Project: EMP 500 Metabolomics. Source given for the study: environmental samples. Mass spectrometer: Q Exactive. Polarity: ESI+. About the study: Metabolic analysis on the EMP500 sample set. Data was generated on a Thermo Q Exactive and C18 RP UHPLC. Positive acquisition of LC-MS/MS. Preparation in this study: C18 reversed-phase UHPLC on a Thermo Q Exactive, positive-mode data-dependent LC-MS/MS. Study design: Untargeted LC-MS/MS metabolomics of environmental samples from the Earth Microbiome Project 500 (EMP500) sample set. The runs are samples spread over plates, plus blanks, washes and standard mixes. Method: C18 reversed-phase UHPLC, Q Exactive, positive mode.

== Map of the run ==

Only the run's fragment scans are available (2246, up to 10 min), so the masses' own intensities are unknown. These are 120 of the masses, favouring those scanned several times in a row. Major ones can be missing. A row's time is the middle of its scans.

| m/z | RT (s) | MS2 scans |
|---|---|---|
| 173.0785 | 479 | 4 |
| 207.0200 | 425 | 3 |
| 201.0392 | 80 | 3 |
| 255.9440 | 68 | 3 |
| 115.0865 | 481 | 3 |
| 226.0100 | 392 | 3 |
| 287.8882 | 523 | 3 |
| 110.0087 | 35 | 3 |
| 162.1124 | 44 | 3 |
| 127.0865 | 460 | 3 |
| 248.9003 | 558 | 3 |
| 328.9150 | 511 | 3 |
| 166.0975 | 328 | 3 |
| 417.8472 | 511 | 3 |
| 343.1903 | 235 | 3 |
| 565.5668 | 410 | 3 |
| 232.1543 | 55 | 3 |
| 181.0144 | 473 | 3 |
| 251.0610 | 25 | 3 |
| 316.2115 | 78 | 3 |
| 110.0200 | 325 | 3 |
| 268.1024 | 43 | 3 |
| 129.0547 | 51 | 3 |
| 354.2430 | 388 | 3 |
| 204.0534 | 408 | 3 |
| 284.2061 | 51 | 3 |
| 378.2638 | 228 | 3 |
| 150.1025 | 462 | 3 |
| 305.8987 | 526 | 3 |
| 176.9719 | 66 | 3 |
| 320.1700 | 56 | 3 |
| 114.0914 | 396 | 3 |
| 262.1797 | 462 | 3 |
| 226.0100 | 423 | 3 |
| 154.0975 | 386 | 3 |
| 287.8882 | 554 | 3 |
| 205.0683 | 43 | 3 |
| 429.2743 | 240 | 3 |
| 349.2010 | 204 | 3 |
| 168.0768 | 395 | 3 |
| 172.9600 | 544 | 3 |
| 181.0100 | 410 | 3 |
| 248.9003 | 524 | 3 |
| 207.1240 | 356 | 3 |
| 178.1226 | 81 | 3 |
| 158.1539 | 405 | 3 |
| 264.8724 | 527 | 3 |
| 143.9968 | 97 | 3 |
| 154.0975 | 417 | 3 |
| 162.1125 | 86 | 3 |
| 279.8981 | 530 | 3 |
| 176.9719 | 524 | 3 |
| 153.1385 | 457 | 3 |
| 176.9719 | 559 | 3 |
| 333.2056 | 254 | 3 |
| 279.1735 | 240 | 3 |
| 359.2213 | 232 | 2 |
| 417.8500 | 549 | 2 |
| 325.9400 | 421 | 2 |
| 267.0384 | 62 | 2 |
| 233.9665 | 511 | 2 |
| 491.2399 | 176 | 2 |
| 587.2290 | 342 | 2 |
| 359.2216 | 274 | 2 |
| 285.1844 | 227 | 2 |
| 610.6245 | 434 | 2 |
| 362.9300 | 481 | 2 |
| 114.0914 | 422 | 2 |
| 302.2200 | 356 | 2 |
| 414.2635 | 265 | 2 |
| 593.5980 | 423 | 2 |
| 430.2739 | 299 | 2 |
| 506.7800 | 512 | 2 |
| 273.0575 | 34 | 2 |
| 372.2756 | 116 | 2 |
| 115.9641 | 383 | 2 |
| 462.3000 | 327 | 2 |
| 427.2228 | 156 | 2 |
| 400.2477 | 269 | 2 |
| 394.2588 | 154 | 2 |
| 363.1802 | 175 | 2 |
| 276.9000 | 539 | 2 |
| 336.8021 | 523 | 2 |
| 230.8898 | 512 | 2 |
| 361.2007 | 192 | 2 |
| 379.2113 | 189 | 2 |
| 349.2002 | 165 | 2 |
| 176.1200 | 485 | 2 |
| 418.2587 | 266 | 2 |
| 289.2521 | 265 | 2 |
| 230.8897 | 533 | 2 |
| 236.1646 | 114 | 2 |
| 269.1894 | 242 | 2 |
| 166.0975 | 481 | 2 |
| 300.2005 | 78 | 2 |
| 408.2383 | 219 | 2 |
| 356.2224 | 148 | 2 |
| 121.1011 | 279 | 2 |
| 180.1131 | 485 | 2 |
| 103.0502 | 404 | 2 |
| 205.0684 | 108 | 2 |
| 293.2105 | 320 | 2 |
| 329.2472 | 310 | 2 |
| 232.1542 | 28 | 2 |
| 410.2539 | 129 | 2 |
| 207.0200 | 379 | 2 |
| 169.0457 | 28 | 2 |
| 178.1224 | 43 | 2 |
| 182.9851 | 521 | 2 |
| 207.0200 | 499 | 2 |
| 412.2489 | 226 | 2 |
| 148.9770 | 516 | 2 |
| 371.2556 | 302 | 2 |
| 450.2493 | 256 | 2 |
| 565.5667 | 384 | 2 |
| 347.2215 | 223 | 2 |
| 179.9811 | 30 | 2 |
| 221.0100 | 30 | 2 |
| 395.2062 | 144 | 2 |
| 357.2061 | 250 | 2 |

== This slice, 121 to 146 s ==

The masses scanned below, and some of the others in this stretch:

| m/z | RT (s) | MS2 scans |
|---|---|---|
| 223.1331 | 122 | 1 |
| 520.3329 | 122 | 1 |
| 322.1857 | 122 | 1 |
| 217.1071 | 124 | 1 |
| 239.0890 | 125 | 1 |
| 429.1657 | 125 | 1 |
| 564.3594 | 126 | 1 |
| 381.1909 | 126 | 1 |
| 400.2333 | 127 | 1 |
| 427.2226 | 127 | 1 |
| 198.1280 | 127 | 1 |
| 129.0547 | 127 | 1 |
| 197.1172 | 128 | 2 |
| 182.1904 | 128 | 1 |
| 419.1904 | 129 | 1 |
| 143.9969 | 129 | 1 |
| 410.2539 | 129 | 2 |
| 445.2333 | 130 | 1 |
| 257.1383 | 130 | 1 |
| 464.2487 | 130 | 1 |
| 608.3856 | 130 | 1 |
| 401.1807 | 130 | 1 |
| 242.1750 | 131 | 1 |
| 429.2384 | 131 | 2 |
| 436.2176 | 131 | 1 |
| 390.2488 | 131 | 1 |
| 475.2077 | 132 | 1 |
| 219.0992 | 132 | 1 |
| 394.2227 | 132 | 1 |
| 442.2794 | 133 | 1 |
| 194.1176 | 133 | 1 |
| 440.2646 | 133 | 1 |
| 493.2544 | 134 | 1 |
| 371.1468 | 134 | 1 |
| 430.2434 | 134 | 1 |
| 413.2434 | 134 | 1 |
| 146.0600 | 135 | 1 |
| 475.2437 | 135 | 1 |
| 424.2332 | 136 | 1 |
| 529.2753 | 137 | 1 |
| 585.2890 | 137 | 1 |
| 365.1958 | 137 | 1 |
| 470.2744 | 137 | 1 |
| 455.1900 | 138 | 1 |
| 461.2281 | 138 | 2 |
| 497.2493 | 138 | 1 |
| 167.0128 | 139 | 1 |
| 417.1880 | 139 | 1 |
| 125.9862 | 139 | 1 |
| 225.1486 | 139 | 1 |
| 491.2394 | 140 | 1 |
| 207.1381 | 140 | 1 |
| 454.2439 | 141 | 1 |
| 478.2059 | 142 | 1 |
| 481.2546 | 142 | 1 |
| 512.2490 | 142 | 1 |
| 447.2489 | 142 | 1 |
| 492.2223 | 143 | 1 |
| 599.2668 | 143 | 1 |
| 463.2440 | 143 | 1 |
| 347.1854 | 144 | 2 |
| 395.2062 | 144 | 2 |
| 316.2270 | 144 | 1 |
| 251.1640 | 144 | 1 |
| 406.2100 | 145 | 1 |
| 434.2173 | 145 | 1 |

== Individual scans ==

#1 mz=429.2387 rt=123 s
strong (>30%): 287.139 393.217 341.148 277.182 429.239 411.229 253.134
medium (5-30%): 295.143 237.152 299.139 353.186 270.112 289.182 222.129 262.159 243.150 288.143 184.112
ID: Ion formula probably C24H33N2O5+.
Peak formulas, by exact mass: 184.112 = C13H14N+ | 222.129 = C16H16N+ | 237.152 = C17H19N+• | 243.150 = C15H19N2O+ | 253.134 = C16H17N2O+ | 262.159 = C19H20N+ | 270.112 = C16H16NO3+ | 277.182 = C20H23N+• | 287.139 = C16H19N2O3+ | 289.182 = C21H23N+• | 295.143 = C18H19N2O2+ | 299.139 = C17H19N2O3+ | 353.186 = C21H25N2O3+ | 393.217 = C24H29N2O3+ | 411.229 = C24H31N2O4+ | 429.239 = C24H33N2O5+ precursor

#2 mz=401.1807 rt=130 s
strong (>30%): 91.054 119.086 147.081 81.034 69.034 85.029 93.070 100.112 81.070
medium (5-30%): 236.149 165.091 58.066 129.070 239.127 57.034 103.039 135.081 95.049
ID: Ion formula probably C19H29O9+.
Peak formulas, by exact mass: 57.034 = C3H5O+ | 69.034 = C4H5O+ | 81.034 = C5H5O+ | 81.070 = C6H9+ | 85.029 = C4H5O2+ | 91.054 = C7H7+ | 93.070 = C7H9+ | 95.049 = C6H7O+ | 103.039 = C4H7O3+ | 119.086 = C9H11+ | 129.070 = C10H9+ | 135.081 = C9H11O+ | 147.081 = C10H11O+ | 165.091 = C10H13O2+ | 239.127 = C13H19O4+

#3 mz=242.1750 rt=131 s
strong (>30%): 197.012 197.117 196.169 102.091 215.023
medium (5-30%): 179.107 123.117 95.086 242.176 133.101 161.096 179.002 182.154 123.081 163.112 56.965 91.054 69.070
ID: Ion formula probably C13H24NO3+.
Peak formulas, by exact mass: 69.070 = C5H9+ | 91.054 = C7H7+ | 95.086 = C7H11+ | 123.081 = C8H11O+ | 123.117 = C9H15+ | 133.101 = C10H13+ | 161.096 = C11H13O+ | 163.112 = C11H15O+ | 179.107 = C11H15O2+ | 182.154 = C11H20NO+ | 196.169 = C12H22NO+ | 197.117 = C11H17O3+ | 242.176 = C13H24NO3+ precursor

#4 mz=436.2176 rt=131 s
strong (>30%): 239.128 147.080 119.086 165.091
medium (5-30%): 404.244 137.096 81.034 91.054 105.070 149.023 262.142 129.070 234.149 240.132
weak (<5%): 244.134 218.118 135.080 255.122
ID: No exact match. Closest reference: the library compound, CC1=C(COC2OC(CO)C(O)C(O)C2O)C(C(CO)C(=O)O)CC1 ([M+NH4]+ 380.1915), shifted by +56.0262 (+C3H4O). Likely C19H30O10, observed as [M+NH4]+. The link is tentative.
Peak formulas, by exact mass: 91.054 = C7H7+ | 105.070 = C8H9+ | 119.086 = C9H11+ | 135.080 = C9H11O+ | 137.096 = C9H13O+ | 147.080 = C10H11O+ | 165.091 = C10H13O2+ | 239.128 = C13H19O4+

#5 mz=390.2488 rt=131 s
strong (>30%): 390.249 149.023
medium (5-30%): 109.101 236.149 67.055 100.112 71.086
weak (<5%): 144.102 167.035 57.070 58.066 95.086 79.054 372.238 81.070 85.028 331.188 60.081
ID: Fragments with one fitting formula: 144.102 C7H14NO2+, 109.101 C8H13+, 100.112 C6H14N+, 71.086 C5H11+, 67.055 C5H7+, 58.066 C3H8N+, 57.070 C4H9+.

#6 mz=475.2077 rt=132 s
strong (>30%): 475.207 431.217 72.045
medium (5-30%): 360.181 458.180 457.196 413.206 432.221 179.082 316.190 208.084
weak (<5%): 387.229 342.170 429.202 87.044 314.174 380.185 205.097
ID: Mass differences fit CO2 to 431.217. Candidate ion formulas, none certain: C24H31N2O8+ 0.79. Assuming C24H31N2O8+: fragments: 458.180 C24H28NO8+, 457.196 C24H29N2O7+, 431.217 C23H31N2O6+, 429.202 C23H29N2O6+, 413.206 C23H29N2O5+, 387.229 C22H31N2O4+, 380.185 C23H26NO4+, 360.181 C20H26NO5+, 342.170 C20H24NO4+, 316.190 C19H26NO3+, 314.174 C19H24NO3+, 205.097 C11H13N2O2+, 179.082 C9H11N2O2+, 87.044 C4H7O2+, 72.045 C3H6NO+.

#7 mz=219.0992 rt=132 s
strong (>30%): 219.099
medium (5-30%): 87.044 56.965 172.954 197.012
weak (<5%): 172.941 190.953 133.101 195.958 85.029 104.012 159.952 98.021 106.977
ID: Composition C11H16NaO3+; not identified further. Another ion of the same compound would help confirm this.

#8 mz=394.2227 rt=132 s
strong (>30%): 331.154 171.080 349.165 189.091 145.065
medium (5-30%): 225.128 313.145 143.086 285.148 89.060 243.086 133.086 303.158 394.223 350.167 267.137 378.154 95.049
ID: C21H32NO6+; most likely C21H28O6 as [M+NH4]+. No structure assigned.
Peak formulas, by exact mass: 95.049 = C6H7O+ | 143.086 = C11H11+ | 145.065 = C10H9O+ | 171.080 = C12H11O+ | 189.091 = C12H13O2+ | 243.086 = C11H15O6+ | 267.137 = C18H19O2+ | 285.148 = C18H21O3+ | 313.145 = C19H21O4+ | 331.154 = C19H23O5+ | 349.165 = C19H25O6+ | 394.223 = C21H32NO6+ precursor

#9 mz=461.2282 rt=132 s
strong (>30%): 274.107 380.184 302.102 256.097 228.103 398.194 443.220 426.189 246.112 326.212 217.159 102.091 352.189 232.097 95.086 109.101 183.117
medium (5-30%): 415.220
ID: Ion formula probably C24H33N2O7+.
Peak formulas, by exact mass: 95.086 = C7H11+ | 102.091 = C5H12NO+ | 109.101 = C8H13+ | 183.117 = C14H15+ | 217.159 = C15H21O+ | 228.103 = C14H14NO2+ | 232.097 = C13H14NO3+ | 246.112 = C14H16NO3+ | 256.097 = C15H14NO3+ | 274.107 = C15H16NO4+ | 302.102 = C16H16NO5+ | 326.212 = C21H28NO2+ | 352.189 = C19H28O6+• | 380.184 = C23H26NO4+

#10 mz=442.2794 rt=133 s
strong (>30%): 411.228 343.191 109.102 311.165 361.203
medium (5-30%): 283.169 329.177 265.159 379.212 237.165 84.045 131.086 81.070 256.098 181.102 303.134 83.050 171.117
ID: C23H40NO7+; most likely C23H36O7 as [M+NH4]+. No structure assigned.
Peak formulas, by exact mass: 81.070 = C6H9+ | 83.050 = C5H7O+ | 109.102 = C8H13+ | 171.117 = C13H15+ | 181.102 = C14H13+ | 311.165 = C20H23O3+ | 343.191 = C21H27O4+ | 361.203 = C21H29O5+ | 379.212 = C21H31O6+

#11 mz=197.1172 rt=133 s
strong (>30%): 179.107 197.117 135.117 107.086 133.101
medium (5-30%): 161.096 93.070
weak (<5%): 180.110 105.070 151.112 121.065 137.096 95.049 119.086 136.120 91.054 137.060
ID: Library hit: Loliolide; C11H16O3; [M+H]+; CC1(C)CC(O)CC2(C)OC(=O)C=C12.
Peak formulas, by exact mass: 91.054 = C7H7+ | 93.070 = C7H9+ | 95.049 = C6H7O+ | 105.070 = C8H9+ | 107.086 = C8H11+ | 119.086 = C9H11+ | 121.065 = C8H9O+ | 133.101 = C10H13+ | 135.117 = C10H15+ | 137.060 = C8H9O2+ | 137.096 = C9H13O+ | 151.112 = C10H15O+ | 161.096 = C11H13O+ | 179.107 = C11H15O2+ | 197.117 = C11H17O3+ precursor

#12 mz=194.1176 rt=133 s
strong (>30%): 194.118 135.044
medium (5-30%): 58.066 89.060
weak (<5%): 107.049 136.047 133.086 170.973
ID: C11H16NO2+; most likely C11H16NO2 as [M]+. No structure assigned.
Peak formulas, by exact mass: 58.066 = C3H8N+ | 107.049 = C7H7O+ | 135.044 = C8H7O2+ | 194.118 = C11H16NO2+ precursor
Possible structures for C11H16NO2 [M]+ (probability): (4-carboxyphenyl)methyl-trimethylazanium, C[N+](C)(C)Cc1ccc(C(=O)O)cc1 0.57 | (3-carboxyphenyl)methyl-trimethylazanium, C[N+](C)(C)Cc1cccc(C(=O)O)c1 0.06 | not listed 0.37

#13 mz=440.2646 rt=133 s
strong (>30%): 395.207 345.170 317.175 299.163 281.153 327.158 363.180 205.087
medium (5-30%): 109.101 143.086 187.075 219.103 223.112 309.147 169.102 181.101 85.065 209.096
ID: Ion formula probably C23H38NO7+.
Peak formulas, by exact mass: 85.065 = C5H9O+ | 109.101 = C8H13+ | 143.086 = C11H11+ | 169.102 = C13H13+ | 181.101 = C14H13+ | 187.075 = C12H11O2+ | 205.087 = C12H13O3+ | 209.096 = C15H13O+ | 219.103 = C13H15O3+ | 223.112 = C16H15O+ | 309.147 = C20H21O3+ | 327.158 = C20H23O4+ | 345.170 = C20H25O5+ | 363.180 = C20H27O6+ | 395.207 = C21H31O7+

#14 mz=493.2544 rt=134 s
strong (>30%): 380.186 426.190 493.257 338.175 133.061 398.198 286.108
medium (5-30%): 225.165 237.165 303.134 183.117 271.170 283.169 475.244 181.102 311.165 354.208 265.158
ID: Mass differences fit H2O to 475.244. Candidate ion formulas, none certain: C25H37N2O8+ 0.57. If right, neutral C25H36N2O8, [M+H]+. Assuming C25H37N2O8+: assigned ions: 475.244 C25H35N2O7+, 426.190 C24H28NO6+, 398.198 C23H28NO5+, 380.186 C23H26NO4+, 354.208 C22H28NO3+, 311.165 C20H23O3+, 303.134 C16H19N2O4+, 286.108 C16H16NO4+, 283.169 C19H23O2+, 271.170 C18H23O2+, 265.158 C19H21O+, 237.165 C18H21+, 225.165 C17H21+, 183.117 C14H15+, 181.102 C14H13+, 133.061 C4H9N2O3+.

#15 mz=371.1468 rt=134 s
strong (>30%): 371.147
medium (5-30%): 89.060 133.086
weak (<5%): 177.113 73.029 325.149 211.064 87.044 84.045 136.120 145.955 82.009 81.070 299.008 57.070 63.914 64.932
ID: Fragments with one fitting formula: 133.086 C6H13O3+, 89.060 C4H9O2+, 87.044 C4H7O2+, 84.045 C4H6NO+, 81.070 C6H9+, 73.029 C3H5O2+.

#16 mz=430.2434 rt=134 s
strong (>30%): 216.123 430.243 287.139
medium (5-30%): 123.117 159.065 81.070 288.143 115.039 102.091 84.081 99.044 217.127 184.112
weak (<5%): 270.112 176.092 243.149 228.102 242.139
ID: [M+H]+ of C21H35NO8, probably COC(=O)CCC(=O)OCCN1C(C)(C)CC(OC(=O)CCC(=O)OC)CC1(C)C.
Peak formulas, by exact mass: 81.070 = C6H9+ | 84.081 = C5H10N+ tetrahydropyridinium (piperidine type) | 99.044 = C5H7O2+ | 102.091 = C5H12NO+ | 115.039 = C5H7O3+ (*C(=O)CCC(=O)OC) | 123.117 = C9H15+ | 159.065 = C7H11O4+ (*CCOC(=O)CCC(=O)OC) | 176.092 = C7H14NO4+ | 184.112 = C13H14N+ | 216.123 = C10H18NO4+ | 228.102 = C14H14NO2+ | 430.243 = C21H36NO8+ precursor
Possible structures for C21H35NO8 [M+H]+ (probability): COC(=O)CCC(=O)OCCN1C(C)(C)CC(OC(=O)CCC(=O)OC)CC1(C)C 0.75 | not listed 0.25

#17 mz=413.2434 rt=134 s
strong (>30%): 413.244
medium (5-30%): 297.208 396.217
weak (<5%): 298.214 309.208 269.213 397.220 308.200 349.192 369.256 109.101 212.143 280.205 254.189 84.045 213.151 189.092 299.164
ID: Ion formula probably C24H33N2O4+.
Peak formulas, by exact mass: 84.045 = C4H6NO+ | 109.101 = C8H13+ | 189.092 = C12H13O2+ | 212.143 = C15H18N+ | 269.213 = C19H27N+• | 280.205 = C20H26N+ | 297.208 = C20H27NO+• | 299.164 = C19H23O3+ | 308.200 = C21H26NO+ | 309.208 = C21H27NO+• | 349.192 = C22H25N2O2+ | 396.217 = C24H30NO4+ | 413.244 = C24H33N2O4+ precursor

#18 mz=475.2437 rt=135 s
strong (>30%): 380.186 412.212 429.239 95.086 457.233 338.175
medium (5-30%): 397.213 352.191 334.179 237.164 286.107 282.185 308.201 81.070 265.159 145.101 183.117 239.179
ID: Ion formula probably C25H35N2O7+.
Peak formulas, by exact mass: 81.070 = C6H9+ | 95.086 = C7H11+ | 183.117 = C14H15+ | 237.164 = C18H21+ | 239.179 = C18H23+ | 265.159 = C19H21O+ | 282.185 = C19H24NO+ | 286.107 = C16H16NO4+ | 308.201 = C21H26NO+ | 334.179 = C22H24NO2+ | 338.175 = C21H24NO3+ | 352.191 = C22H26NO3+ | 380.186 = C23H26NO4+ | 397.213 = C23H29N2O4+ | 412.212 = C24H30NO5+ | 429.239 = C24H33N2O5+ | 457.233 = C25H33N2O6+

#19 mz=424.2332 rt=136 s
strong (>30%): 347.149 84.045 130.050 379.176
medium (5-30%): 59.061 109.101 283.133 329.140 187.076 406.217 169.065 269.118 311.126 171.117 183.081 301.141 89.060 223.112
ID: Mass differences fit C2H7N to 379.176. Fragments with one fitting formula: 171.117 C13H15+, 130.050 C5H8NO3+, 109.101 C8H13+, 89.060 C4H9O2+, 84.045 C4H6NO+, 59.061 C2H7N2+. Candidate ion formulas, none certain: C23H30N5O3+ 0.26.

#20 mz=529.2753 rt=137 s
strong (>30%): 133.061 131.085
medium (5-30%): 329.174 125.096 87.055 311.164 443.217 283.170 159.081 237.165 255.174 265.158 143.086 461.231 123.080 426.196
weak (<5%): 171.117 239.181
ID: Fragments with one fitting formula: 143.086 C11H11+, 125.096 C8H13O+, 123.080 C8H11O+, 87.055 C3H7N2O+.

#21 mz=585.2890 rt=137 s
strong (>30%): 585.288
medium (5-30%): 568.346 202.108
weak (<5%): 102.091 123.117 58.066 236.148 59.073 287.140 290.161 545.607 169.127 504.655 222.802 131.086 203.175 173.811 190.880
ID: Ion formula probably C24H50KO13+. A better scan would help confirm this.

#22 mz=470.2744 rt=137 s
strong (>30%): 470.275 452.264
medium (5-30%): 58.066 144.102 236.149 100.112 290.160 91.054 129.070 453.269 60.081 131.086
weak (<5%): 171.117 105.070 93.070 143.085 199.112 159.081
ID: Ion formula probably C24H40NO8+.
Peak formulas, by exact mass: 58.066 = C3H8N+ | 60.081 = C3H10N+ | 91.054 = C7H7+ | 100.112 = C6H14N+ | 129.070 = C10H9+ | 144.102 = C7H14NO2+ | 236.149 = C10H22NO5+ | 290.160 = C13H24NO6+ | 452.264 = C24H38NO7+ | 470.275 = C24H40NO8+ precursor

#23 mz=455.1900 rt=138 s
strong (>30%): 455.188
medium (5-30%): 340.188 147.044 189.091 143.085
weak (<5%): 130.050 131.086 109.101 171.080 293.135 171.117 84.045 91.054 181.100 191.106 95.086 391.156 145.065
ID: [M+Na]+ of C21H28N4O6; a weak lead is CCC(C)C(N)C(=O)NC(CC(=O)O)C(=O)NC(Cc1c[nH]c2ccccc12)C(=O)O or something close to it. Another ion of the same compound would help confirm this.
Peak formulas, by exact mass: 84.045 = C4H6NO+ | 91.054 = C7H7+ | 95.086 = C7H11+ | 109.101 = C8H13+ | 130.050 = C5H8NO3+ | 143.085 = C11H11+ | 145.065 = C10H9O+ | 147.044 = C9H7O2+ | 171.080 = C12H11O+ | 171.117 = C13H15+ | 189.091 = C12H13O2+ | 293.135 = C14H22NaO5+ | 340.188 = C19H27NNaO3+ | 455.188 = C21H28N4NaO6+ precursor

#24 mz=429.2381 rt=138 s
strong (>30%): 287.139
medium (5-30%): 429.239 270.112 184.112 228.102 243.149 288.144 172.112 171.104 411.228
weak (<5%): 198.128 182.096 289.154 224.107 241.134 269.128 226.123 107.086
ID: Composition C24H33N2O5+; not identified further.
Peak formulas, by exact mass: 172.112 = C12H14N+ | 184.112 = C13H14N+ | 198.128 = C14H16N+ | 228.102 = C14H14NO2+ | 243.149 = C15H19N2O+ | 270.112 = C16H16NO3+ | 287.139 = C16H19N2O3+ | 411.228 = C24H31N2O4+ | 429.239 = C24H33N2O5+ precursor

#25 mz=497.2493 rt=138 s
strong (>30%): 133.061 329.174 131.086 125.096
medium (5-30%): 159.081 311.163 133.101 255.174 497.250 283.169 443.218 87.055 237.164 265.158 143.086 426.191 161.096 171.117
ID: Mass differences fit 3 H2O to 443.218. Fragments with one fitting formula: 171.117 C13H15+, 143.086 C11H11+, 133.101 C10H13+, 125.096 C8H13O+, 87.055 C3H7N2O+. Candidate ion formulas, none certain: C24H37N2O9+ 0.34.

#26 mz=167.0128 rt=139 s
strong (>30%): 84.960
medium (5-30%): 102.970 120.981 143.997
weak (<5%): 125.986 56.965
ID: Likely inorganic or metal-containing ion.

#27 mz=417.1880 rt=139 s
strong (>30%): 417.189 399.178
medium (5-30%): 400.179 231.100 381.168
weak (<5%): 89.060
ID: Ion formula probably C21H30NaO7+. Another ion of the same compound would help confirm this.
Peak formulas, by exact mass: 231.100 = C12H16NaO3+ | 399.178 = C21H28NaO6+ | 417.189 = C21H30NaO7+ precursor

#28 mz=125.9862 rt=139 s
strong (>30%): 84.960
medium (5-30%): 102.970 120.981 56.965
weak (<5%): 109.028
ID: Probably not a sample metabolite as such: calcium adduct ion, CaC3H4NO2+.

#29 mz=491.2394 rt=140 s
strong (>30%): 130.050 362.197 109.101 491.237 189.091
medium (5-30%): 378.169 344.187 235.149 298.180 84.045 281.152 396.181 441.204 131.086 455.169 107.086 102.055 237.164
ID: Mass differences fit C5H7NO3 to 362.197. Fragments with one fitting formula: 130.050 C5H8NO3+, 109.101 C8H13+, 107.086 C8H11+, 102.055 C4H8NO2+, 84.045 C4H6NO+.

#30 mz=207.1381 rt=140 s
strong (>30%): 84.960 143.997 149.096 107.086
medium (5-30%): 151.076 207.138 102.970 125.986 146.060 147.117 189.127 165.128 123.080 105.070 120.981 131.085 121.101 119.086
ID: Composition C13H19O2+; not identified further. Some main peaks are unassigned, so the spectrum may be mixed.

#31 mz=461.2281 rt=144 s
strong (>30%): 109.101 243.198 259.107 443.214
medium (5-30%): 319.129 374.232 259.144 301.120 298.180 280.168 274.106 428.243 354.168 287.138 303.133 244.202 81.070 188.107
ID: Ion formula probably C24H33N2O7+. A better scan would help confirm this.
Peak formulas, by exact mass: 81.070 = C6H9+ | 109.101 = C8H13+ | 188.107 = C12H14NO+ | 243.198 = C17H25N+• | 259.107 = C14H15N2O3+ | 259.144 = C15H19N2O2+ | 274.106 = C15H16NO4+ | 280.168 = C16H24O4+• | 287.138 = C16H19N2O3+ | 298.180 = C19H24NO2+ | 301.120 = C16H17N2O4+ | 303.133 = C16H19N2O4+ | 319.129 = C16H19N2O5+ | 354.168 = C18H26O7+• | 374.232 = C22H32NO4+

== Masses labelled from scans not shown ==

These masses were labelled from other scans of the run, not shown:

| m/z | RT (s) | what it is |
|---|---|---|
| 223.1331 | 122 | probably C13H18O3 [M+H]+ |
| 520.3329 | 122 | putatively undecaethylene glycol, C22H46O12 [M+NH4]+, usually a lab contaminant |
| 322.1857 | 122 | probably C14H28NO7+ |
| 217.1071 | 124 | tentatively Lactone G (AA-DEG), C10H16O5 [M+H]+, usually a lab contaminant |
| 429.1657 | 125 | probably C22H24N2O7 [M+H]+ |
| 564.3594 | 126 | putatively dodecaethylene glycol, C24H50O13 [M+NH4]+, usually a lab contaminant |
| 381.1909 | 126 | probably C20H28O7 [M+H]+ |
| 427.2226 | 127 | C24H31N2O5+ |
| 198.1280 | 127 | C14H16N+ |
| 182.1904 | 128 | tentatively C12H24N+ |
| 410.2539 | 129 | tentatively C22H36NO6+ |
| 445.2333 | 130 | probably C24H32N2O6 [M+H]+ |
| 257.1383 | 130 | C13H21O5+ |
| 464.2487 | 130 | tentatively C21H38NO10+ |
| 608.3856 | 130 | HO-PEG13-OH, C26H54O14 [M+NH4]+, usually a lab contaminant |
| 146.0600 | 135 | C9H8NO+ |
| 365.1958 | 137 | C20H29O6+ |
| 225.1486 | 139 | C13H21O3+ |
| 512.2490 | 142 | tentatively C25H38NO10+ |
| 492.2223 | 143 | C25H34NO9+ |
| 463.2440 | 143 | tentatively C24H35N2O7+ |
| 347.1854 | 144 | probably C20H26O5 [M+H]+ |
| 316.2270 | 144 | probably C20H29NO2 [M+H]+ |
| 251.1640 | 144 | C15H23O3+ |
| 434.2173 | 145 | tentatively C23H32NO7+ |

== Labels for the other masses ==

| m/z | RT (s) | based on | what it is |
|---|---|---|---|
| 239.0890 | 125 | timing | probably [M+Na]+ of the molecule that gives 217.1071 (tentatively Lactone G (AA-DEG)), usually a lab contaminant |
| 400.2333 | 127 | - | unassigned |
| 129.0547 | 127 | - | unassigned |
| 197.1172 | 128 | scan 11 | putatively Loliolide, C11H16O3 [M+H]+ |
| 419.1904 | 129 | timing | probably [M+H]+ of the molecule that gives 436.2176 (C19H30O10) |
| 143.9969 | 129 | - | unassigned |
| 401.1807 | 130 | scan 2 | tentatively C19H29O9+ |
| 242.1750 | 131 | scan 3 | tentatively C13H24NO3+ |
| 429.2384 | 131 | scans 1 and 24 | tentatively C24H33N2O5+ |
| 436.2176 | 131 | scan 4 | probably C19H30O10 [M+NH4]+ |
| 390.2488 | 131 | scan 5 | unassigned |
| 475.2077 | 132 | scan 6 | unassigned |
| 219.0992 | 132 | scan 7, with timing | probably [M+Na]+ of the molecule that gives 197.1172 (putatively Loliolide) |
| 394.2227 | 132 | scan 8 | probably C21H28O6 [M+NH4]+ |
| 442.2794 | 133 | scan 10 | probably C23H36O7 [M+NH4]+ |
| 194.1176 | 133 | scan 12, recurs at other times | probably C11H16NO2 [M]+ (perhaps background, or a peak's tail) |
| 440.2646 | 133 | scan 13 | tentatively C23H38NO7+ |
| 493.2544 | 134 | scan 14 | unassigned |
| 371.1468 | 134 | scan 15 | unassigned |
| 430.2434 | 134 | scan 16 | likely COC(=O)CCC(=O)OCCN1C(C)(C)CC(OC(=O)CCC(=O)OC)CC1(C)C, C21H35NO8 [M+H]+, usually a lab contaminant |
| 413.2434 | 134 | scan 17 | tentatively C24H33N2O4+ |
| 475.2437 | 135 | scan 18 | tentatively C25H35N2O7+ |
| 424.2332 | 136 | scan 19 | unassigned |
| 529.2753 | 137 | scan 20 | unassigned |
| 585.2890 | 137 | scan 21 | tentatively C24H50KO13+ |
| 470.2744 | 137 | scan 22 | tentatively C24H40NO8+ |
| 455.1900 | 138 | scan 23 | tentatively CCC(C)C(N)C(=O)NC(CC(=O)O)C(=O)NC(Cc1c[nH]c2ccccc12)C(=O)O or an isomer, C21H28N4O6 [M+Na]+ |
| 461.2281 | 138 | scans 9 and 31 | tentatively C24H33N2O7+ |
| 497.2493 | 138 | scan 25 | unassigned |
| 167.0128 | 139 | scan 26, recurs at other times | probably an inorganic or metal-containing ion (perhaps background, or a peak's tail) |
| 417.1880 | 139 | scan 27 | tentatively C21H30NaO7+ |
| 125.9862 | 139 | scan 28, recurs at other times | probably a calcium adduct ion (perhaps background, or a peak's tail) |
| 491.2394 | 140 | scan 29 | unassigned |
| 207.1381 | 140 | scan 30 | probably C13H19O2+ (the spectrum may be mixed) |
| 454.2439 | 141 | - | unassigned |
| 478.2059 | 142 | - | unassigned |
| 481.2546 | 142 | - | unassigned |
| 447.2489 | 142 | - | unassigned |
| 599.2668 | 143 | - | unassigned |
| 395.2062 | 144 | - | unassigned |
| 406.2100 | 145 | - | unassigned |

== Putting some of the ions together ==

- At 124 s, 2 masses probably come from one molecule, tentatively Lactone G (AA-DEG) (C10H16O5), usually a lab contaminant: 217.1071 [M+H]+ and 239.0890 [M+Na]+.
- At 128 s, 2 masses probably come from one molecule, putatively Loliolide (C11H16O3): 197.1172 [M+H]+ and 219.0992 [M+Na]+.
- At 131 s, 2 masses probably come from one molecule, C19H30O10: 436.2176 [M+NH4]+ and 419.1904 [M+H]+.